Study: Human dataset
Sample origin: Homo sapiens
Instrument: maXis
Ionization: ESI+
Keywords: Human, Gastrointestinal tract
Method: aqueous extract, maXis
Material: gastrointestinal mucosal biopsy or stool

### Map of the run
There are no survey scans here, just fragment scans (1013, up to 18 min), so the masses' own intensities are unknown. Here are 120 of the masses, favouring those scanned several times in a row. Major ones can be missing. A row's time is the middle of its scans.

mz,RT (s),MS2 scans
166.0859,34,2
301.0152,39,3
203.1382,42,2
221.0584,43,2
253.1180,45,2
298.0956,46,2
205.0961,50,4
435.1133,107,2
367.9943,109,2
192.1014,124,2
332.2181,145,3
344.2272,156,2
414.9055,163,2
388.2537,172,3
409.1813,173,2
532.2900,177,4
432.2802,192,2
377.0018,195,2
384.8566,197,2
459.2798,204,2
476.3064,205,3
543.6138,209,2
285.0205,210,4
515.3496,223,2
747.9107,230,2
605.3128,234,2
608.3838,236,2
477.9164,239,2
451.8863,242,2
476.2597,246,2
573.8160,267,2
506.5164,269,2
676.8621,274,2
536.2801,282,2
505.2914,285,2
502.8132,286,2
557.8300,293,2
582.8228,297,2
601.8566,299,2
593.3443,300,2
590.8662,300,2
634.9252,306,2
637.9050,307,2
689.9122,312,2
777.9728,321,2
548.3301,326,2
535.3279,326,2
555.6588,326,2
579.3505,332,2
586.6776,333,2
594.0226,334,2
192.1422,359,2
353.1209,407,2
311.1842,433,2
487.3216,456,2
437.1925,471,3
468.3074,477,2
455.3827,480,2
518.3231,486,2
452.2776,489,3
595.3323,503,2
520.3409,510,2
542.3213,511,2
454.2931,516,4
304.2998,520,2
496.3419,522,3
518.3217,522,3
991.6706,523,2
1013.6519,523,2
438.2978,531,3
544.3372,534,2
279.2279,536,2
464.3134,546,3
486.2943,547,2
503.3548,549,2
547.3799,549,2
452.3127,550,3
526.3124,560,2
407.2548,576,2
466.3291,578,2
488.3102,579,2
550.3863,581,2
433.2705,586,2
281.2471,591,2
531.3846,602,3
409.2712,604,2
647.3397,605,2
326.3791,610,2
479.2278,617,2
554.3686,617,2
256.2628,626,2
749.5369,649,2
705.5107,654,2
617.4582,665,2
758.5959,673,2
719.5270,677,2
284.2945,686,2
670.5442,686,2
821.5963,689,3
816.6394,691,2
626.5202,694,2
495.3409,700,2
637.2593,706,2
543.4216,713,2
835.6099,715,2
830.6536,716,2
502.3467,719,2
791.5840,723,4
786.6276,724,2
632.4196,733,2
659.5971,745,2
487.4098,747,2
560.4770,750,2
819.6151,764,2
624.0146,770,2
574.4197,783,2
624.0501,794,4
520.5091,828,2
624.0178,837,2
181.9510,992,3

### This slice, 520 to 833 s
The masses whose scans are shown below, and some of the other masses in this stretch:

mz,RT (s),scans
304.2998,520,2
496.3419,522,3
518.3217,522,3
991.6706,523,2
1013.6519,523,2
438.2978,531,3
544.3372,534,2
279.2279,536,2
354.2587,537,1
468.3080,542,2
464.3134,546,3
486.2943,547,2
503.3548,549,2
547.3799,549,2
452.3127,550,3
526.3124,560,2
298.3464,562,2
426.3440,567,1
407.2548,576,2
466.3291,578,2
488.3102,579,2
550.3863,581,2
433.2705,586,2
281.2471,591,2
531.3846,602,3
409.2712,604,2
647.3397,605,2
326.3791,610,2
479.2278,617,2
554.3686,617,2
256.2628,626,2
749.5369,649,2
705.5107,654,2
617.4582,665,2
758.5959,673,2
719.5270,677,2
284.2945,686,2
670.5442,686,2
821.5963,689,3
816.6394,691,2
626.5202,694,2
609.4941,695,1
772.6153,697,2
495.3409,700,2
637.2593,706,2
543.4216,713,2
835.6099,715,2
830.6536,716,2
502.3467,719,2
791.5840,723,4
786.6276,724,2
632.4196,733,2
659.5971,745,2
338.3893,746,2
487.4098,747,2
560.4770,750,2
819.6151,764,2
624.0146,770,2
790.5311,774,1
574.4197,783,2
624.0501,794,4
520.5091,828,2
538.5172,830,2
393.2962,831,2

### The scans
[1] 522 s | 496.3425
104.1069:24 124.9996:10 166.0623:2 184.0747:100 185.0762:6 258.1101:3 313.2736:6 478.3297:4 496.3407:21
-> C24H50NO7P, seen as [M+H]+: LPC 16:0. Belongs to lysophosphatidylcholine.
Assigned peaks:
  m/z 496.3407 C24H51NO7P+ (precursor)
  m/z 478.3297 C24H49NO6P+ loss of H2O
  m/z 313.2736 C19H37O3+
  m/z 184.0747 C12H10NO+
  m/z 166.0623 C5H13NO3P+
  m/z 124.9996 C2H6O4P+
  m/z 104.1069 C5H14NO+

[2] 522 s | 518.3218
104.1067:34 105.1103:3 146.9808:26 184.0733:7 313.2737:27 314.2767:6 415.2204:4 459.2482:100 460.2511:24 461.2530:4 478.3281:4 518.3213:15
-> Appears at about the same time as scan 1, and the two masses fit one molecule, C24H50NO7P, as [M+H]+ there and [M+Na]+ here. [M+Na]+ of LPC 16:0, C24H50NO7P. (p = 0.96).
Assigned peaks:
  m/z 518.3213 C24H50NNaO7P+ (precursor)
  m/z 459.2482 C21H41NaO7P+ loss of C3H9N
  m/z 415.2204 C19H37NaO6P+
  m/z 313.2737 C19H37O3+
  m/z 146.9808 C2H5NaO4P+
  m/z 104.1067 C5H14NO+

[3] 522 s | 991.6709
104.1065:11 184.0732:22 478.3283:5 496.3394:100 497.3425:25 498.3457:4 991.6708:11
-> Appears at about the same time as scan 1, and the two masses fit one molecule, C24H50NO7P, as [M+H]+ there and [2M+H]+ here. The ion is then C48H101N2O14P2+.
Assigned peaks:
  m/z 991.6708 C48H101N2O14P2+ (precursor)
  m/z 184.0732 C5H15NO4P+
  m/z 104.1065 C5H14NO+

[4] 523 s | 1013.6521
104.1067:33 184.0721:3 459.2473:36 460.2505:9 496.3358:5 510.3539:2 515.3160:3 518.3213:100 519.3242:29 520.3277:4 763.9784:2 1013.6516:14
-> Elutes with scan 1, and the two masses fit one molecule, C24H50NO7P, as [M+H]+ there and [2M+Na]+ here. The ion is then C48H100N2NaO14P2+.
Assigned peaks:
  m/z 1013.6516 C48H100N2NaO14P2+ (precursor)
  m/z 104.1067 C5H14NO+

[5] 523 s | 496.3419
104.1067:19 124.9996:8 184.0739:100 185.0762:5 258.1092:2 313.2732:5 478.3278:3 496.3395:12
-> Ion formula C24H51NO7P+; adduct and structure open. (p = 0.99). Likely class: Glycerophospholipids.
Assigned peaks:
  m/z 496.3395 C24H51NO7P+ (precursor)
  m/z 313.2732 C19H37O3+
  m/z 124.9996 C2H6O4P+
  m/z 104.1067 C5H14NO+

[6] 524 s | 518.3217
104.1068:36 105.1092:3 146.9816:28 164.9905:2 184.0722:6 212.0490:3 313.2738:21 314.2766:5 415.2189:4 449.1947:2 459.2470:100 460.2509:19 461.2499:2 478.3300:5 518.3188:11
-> Comes out with scan 1, and the two masses fit one molecule, C24H50NO7P, as [M+H]+ there and [M+Na]+ here. [M+Na]+ of LPC 16:0, C24H50NO7P. (p = 0.96).
Assigned peaks:
  m/z 518.3188 C24H50NNaO7P+ (precursor)
  m/z 478.3300 C24H49NO6P+ loss of HNaO
  m/z 459.2470 C21H41NaO7P+ loss of C3H9N
  m/z 415.2189 C19H37NaO6P+
  m/z 313.2738 C19H37O3+
  m/z 146.9816 C2H5NaO4P+
  m/z 104.1068 C5H14NO+

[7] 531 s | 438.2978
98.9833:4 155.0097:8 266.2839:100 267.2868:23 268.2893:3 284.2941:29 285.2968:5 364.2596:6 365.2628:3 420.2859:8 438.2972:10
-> [M+H]+ of LPE O-16:1, C21H44NO6P; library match, given at the level the spectrum supports. The chain is known only by its carbons and double bonds. (ether lysophosphatidylethanolamine).
Assigned peaks:
  m/z 438.2972 C21H45NO6P+ (precursor)
  m/z 420.2859 C21H43NO5P+ loss of H2O
  m/z 364.2596 C18H39NO4P+ loss of C3H6O2
  m/z 284.2941 C18H38NO+
  m/z 266.2839 C18H36N+
  m/z 155.0097 C3H8O5P+
  m/z 98.9833 H4O4P+

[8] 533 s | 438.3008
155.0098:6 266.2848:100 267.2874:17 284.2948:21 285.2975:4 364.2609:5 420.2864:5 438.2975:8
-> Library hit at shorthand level: LPE O-16:1 | C21H44NO6P | [M+H]+. Double-bond position and branching are not determined. Compound class: ether lysophosphatidylethanolamine.
Assigned peaks:
  m/z 438.2975 C21H45NO6P+ (precursor)
  m/z 420.2864 C21H43NO5P+ loss of H2O
  m/z 364.2609 C18H39NO4P+ loss of C3H6O2
  m/z 284.2948 C18H38NO+
  m/z 266.2848 C18H36N+
  m/z 155.0098 C3H8O5P+

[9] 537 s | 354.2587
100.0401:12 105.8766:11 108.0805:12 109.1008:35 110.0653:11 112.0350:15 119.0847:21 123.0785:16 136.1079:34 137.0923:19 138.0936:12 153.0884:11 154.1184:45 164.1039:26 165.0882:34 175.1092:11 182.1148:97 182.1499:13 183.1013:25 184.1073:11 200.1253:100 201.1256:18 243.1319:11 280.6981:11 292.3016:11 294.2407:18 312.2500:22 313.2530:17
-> Losses from the precursor: C2H2O to 312.2500. Fragments with one fitting formula: 109.1008 C8H13+, 108.0805 C7H10N+, 100.0401 C4H6NO2+. Formula: undetermined. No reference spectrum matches.

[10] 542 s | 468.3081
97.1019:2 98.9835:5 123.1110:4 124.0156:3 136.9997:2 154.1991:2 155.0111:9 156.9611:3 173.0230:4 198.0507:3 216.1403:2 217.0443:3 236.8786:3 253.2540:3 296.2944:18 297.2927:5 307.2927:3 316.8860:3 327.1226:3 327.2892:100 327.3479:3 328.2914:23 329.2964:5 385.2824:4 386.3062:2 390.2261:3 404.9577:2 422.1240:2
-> Fragments are those of a lysophosphatidylethanolamine. Mass fits LPE 17:0, C22H46NO7P, as [M+H]+. Branching and the place of the chain on the backbone are not determined.
Assigned peaks:
  m/z 327.2892 C20H39O3+
  m/z 296.2944 C19H38NO+
  m/z 98.9835 H4O4P+

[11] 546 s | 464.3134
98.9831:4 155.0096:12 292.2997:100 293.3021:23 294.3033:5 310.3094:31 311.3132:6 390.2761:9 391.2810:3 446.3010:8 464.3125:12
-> [M+H]+ of LPE O-18:2, C23H46NO6P; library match, given at the level the spectrum supports. Double-bond position and branching are not determined. Compound class: ether lysophosphatidylethanolamine.
Assigned peaks:
  m/z 464.3125 C23H47NO6P+ (precursor)
  m/z 446.3010 C23H45NO5P+ loss of H2O
  m/z 390.2761 C20H41NO4P+ loss of C3H6O2
  m/z 310.3094 C20H40NO+
  m/z 292.2997 C20H38N+
  m/z 155.0096 C3H8O5P+

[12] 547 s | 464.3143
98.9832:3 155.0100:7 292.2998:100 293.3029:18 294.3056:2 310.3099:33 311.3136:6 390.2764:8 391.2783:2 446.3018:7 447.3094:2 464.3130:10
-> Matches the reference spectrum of LPE O-18:2: C23H46NO6P, ion [M+H]+. Double-bond position and branching are not determined. Belongs to ether lysophosphatidylethanolamine.
Assigned peaks:
  m/z 464.3130 C23H47NO6P+ (precursor)
  m/z 446.3018 C23H45NO5P+ loss of H2O
  m/z 390.2764 C20H41NO4P+ loss of C3H6O2
  m/z 310.3099 C20H40NO+
  m/z 292.2998 C20H38N+
  m/z 155.0100 C3H8O5P+

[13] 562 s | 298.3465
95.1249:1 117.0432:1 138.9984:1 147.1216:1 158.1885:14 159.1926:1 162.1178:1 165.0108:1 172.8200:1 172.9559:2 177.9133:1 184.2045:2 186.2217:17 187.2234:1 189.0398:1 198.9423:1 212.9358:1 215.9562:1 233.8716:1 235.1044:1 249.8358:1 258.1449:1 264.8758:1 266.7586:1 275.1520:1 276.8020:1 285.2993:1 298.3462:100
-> Ion formula C20H44N+; adduct and structure open. (p = 0.93). Likely class: Organonitrogen compounds.
Assigned peaks:
  m/z 298.3462 C20H44N+ (precursor)
  m/z 186.2217 C12H28N+
  m/z 184.2045 C12H26N+
  m/z 158.1885 C10H24N+

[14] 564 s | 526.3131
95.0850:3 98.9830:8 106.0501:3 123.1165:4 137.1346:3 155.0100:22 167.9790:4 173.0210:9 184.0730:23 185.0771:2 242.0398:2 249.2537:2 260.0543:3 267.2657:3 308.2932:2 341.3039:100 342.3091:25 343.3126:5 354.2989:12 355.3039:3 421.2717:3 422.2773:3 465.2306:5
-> [M+H]+ of LPS 18:0, C24H48NO9P. (p = 0.91).
Assigned peaks:
  m/z 354.2989 C21H40NO3+
  m/z 341.3039 C21H41O3+
  m/z 184.0730 C5H15NO4P+
  m/z 173.0210 C3H10O6P+
  m/z 155.0100 C3H8O5P+
  m/z 98.9830 H4O4P+

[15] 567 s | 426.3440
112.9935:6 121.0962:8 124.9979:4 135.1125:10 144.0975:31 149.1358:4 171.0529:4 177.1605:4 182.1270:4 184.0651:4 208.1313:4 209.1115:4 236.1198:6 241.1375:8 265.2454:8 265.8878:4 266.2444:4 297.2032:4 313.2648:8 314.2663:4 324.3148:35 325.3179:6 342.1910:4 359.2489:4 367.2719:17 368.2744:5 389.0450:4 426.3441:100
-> Losses from the precursor: C3H9N to 367.2719. Fragments with one fitting formula: 121.0962 C4H13N2O2+. Formula: undetermined. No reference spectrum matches.

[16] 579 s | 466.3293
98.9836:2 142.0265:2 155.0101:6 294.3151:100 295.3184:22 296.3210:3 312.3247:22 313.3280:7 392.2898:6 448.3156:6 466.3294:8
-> Likely formula C23H48NO6P ([M+H]+, ion C23H49NO6P+). (p = 0.98). Likely class: Glycerophospholipids.
Assigned peaks:
  m/z 466.3294 C23H49NO6P+ (precursor)
  m/z 448.3156 C23H47NO5P+ loss of H2O
  m/z 392.2898 C20H43NO4P+ loss of C3H6O2
  m/z 312.3247 C20H42NO+
  m/z 294.3151 C20H40N+
  m/z 155.0101 C3H8O5P+
Ranked candidates for C23H48NO6P [M+H]+:
  CCCCCCCCC=CCCCCCCCCNCCOP(=O)(O)OCC(O)CO (in silico) 0.09
  other 0.91

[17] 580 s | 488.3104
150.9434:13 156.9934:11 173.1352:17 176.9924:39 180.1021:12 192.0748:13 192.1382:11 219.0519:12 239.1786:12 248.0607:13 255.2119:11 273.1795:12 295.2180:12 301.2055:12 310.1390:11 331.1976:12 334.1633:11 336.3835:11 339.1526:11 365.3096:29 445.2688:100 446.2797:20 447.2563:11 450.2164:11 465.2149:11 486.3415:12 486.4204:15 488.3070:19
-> Comes out with scan 16, and the two masses fit one molecule, C23H48NO6P, as [M+H]+ there and [M+Na]+ here. A weak lead: LPE O-18:1, C23H48NO6P, [M+Na]+.

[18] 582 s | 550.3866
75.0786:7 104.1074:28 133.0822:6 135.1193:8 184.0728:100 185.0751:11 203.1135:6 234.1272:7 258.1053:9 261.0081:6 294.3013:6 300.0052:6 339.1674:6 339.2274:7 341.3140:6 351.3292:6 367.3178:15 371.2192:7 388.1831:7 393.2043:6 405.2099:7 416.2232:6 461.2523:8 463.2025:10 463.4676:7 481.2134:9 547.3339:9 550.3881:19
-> [M+H]+ of LPC 20:1, C28H56NO7P (rule-based lipid annotation). Double-bond position and branching are not determined.
Assigned peaks:
  m/z 550.3881 C28H57NO7P+ (precursor)
  m/z 393.2043 C18H34O7P+
  m/z 371.2192 C16H36O7P+
  m/z 367.3178 C23H43O3+
  m/z 339.2274 C16H36O5P+
  m/z 234.1272 C17H16N+
  m/z 184.0728 C5H15NO4P+
  m/z 104.1074 C5H14NO+

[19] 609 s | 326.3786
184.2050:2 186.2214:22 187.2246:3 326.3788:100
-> [M]+ of C22H48N: Didecyl-dimethylammonium, CCCCCCCCCC[N+](C)(C)CCCCCCCCCC, or an isomer much like it. (p = 0.95). Likely class: Organonitrogen compounds.
Assigned peaks:
  m/z 326.3788 C22H48N+ (precursor)
  m/z 186.2214 C12H28N+
  m/z 184.2050 C12H26N+
Ranked candidates for C22H48N [M]+:
  Didecyl-dimethylammonium, CCCCCCCCCC[N+](C)(C)CCCCCCCCCC 0.50
  other 0.50

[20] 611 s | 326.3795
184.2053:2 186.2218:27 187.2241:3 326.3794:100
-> [M]+ of C22H48N: Didecyl-dimethylammonium, CCCCCCCCCC[N+](C)(C)CCCCCCCCCC, or an isomer much like it. (p = 0.95). Likely class: Organonitrogen compounds.
Assigned peaks:
  m/z 326.3794 C22H48N+ (precursor)
  m/z 186.2218 C12H28N+
  m/z 184.2053 C12H26N+
Ranked candidates for C22H48N [M]+:
  Didecyl-dimethylammonium, CCCCCCCCCC[N+](C)(C)CCCCCCCCCC 0.50
  other 0.50

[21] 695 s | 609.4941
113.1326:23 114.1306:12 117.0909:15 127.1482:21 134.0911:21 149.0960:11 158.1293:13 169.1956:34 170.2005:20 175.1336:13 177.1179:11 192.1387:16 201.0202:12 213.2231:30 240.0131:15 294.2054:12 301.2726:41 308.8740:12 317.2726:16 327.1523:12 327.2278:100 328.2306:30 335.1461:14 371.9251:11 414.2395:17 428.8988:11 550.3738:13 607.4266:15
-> Fragments with one fitting formula: 169.1956 C12H25+, 127.1482 C9H19+, 113.1326 C8H17+. Formula: undetermined. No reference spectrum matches.

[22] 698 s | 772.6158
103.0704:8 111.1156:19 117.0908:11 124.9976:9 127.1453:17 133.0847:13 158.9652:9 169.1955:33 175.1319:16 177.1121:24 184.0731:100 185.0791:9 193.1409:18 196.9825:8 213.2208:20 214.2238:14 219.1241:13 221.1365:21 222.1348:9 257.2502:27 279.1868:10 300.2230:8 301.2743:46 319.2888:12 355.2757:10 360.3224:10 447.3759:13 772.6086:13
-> ether phosphatidylcholine; PC O-36:2; C44H86NO7P; [M+H]+. Sum composition; the individual chains are not resolved.
Assigned peaks:
  m/z 301.2743 C18H37O3+
  m/z 213.2208 C14H29O+
  m/z 196.9825 C4H6O7P+
  m/z 184.0731 C5H15NO4P+
  m/z 175.1319 C9H19O3+
  m/z 169.1955 C12H25+
  m/z 117.0908 C6H13O2+
  m/z 111.1156 C8H15+

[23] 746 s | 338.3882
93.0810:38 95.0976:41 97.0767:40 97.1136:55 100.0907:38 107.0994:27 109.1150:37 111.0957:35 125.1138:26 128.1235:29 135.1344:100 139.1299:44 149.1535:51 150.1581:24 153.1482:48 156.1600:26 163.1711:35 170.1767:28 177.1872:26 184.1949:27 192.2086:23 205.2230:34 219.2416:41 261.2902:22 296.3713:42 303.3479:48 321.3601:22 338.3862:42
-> Losses from the precursor: NH3 to 321.3601. Fragments with one fitting formula: 97.0767 C5H9N2+. Formula: undetermined. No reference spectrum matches.

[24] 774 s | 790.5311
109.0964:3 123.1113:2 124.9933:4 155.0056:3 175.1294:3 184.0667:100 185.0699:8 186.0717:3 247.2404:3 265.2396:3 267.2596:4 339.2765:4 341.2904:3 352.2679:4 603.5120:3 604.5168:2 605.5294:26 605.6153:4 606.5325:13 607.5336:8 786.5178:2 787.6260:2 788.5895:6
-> Best ion formula, uncertain: C45H77NO8P+. A better scan would help confirm this. Much of the strong signal is not assigned to this ion.

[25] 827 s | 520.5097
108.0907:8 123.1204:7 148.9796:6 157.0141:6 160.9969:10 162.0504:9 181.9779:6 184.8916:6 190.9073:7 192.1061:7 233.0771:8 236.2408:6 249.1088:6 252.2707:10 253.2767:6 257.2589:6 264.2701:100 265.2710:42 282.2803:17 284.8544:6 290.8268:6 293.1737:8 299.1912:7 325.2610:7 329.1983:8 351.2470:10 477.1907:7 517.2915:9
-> The fragments point to ceramide: Cer 18:1;O2/16:0, C34H67NO3, [M+H-H2O]+. Double-bond positions are not determined.
Assigned peaks:
  m/z 282.2803 C18H36NO+

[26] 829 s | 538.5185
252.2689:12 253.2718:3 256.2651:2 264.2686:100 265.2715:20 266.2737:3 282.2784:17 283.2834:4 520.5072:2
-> Appears at about the same time as scan 25, and together they fit one molecule, C34H67NO3, as [M+H-H2O]+ there and [M+H]+ here. ceramide; Cer 18:1;O2/16:0; C34H67NO3; [M+H]+.
Assigned peaks:
  m/z 282.2784 C18H36NO+
  m/z 264.2686 C18H34N+
  m/z 252.2689 C17H34N+

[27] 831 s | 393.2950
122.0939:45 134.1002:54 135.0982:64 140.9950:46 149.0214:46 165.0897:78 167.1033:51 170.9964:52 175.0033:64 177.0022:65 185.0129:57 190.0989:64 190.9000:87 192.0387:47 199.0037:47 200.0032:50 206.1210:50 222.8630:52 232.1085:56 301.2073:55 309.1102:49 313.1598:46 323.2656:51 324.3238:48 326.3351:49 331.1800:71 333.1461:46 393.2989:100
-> Best ion formula, uncertain: C22H42NaO4+. The call may need more than this one scan. Much of the strong signal is not assigned to this ion.

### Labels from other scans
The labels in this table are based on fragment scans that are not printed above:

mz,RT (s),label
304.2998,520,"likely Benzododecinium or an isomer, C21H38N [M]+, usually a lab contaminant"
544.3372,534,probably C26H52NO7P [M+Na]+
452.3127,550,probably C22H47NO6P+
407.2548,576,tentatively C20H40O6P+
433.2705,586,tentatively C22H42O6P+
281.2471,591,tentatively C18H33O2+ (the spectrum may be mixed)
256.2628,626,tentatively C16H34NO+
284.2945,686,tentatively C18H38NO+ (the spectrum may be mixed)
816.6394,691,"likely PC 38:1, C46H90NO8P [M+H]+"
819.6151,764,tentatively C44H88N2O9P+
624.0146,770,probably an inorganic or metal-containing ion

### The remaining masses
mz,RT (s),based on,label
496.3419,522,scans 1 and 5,"putatively LPC 16:0, C24H50NO7P [M+H]+"
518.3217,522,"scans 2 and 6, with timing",probably [M+Na]+ of the molecule that gives 496.3419 (putatively LPC 16:0)
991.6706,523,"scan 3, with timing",probably [2M+H]+ of the molecule that gives 496.3419 (putatively LPC 16:0)
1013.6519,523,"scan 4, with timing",probably [2M+Na]+ of the molecule that gives 496.3419 (putatively LPC 16:0)
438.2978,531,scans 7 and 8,"putatively LPE O-16:1, C21H44NO6P [M+H]+"
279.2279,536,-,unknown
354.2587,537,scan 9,unknown
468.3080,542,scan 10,"LPE 17:0, C22H46NO7P [M+H]+"
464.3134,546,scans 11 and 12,"putatively LPE O-18:2, C23H46NO6P [M+H]+"
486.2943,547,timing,probably [M+Na]+ of the molecule that gives 464.3134 (putatively LPE O-18:2)
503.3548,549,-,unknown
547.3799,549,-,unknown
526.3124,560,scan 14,"LPS 18:0, C24H48NO9P [M+H]+"
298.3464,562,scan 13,C20H44N+
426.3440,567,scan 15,unknown
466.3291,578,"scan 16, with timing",probably [M+H]+ of the molecule that gives 488.3102 (tentatively LPE O-18:1)
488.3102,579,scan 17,"tentatively LPE O-18:1, C23H48NO6P [M+Na]+"
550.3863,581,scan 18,"LPC 20:1, C28H56NO7P [M+H]+"
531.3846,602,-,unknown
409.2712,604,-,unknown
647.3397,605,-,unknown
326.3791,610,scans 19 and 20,"Didecyl-dimethylammonium or an isomer, C22H48N [M]+, usually a lab contaminant"
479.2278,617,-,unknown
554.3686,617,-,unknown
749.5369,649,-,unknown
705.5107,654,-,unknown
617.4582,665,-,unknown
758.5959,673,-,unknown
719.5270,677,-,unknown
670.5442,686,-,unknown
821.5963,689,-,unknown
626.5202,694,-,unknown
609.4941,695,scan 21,unknown
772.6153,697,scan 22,"PC O-36:2, C44H86NO7P [M+H]+"
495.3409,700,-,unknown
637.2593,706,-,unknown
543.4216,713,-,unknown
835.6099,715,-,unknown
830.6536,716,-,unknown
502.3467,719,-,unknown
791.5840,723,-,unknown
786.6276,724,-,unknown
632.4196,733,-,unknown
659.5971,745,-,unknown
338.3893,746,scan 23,unknown
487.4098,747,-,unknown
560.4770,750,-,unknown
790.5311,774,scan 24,tentatively C45H77NO8P+ (the spectrum may be mixed)
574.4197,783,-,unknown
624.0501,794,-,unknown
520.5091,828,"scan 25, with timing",probably [M+H-H2O]+ of the molecule that gives 538.5172 (Cer 18:1;O2/16:0)
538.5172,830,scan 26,"Cer 18:1;O2/16:0, C34H67NO3 [M+H]+"
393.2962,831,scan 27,tentatively C22H42NaO4+ (the spectrum may be mixed)

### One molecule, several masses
- At 522 s, 4 masses probably come from one molecule, putatively LPC 16:0 (C24H50NO7P): 496.3419 [M+H]+, 518.3217 [M+Na]+, 991.6706 [2M+H]+ and 1013.6519 [2M+Na]+.
- At 546 s, 2 masses probably come from one molecule, putatively LPE O-18:2 (C23H46NO6P): 464.3134 [M+H]+ and 486.2943 [M+Na]+.
- At 579 s, 2 masses probably come from one molecule, tentatively LPE O-18:1 (C23H48NO6P): 488.3102 [M+Na]+ and 466.3291 [M+H]+.
- At 830 s, 2 masses probably come from one molecule, Cer 18:1;O2/16:0 (C34H67NO3): 538.5172 [M+H]+ and 520.5091 [M+H-H2O]+.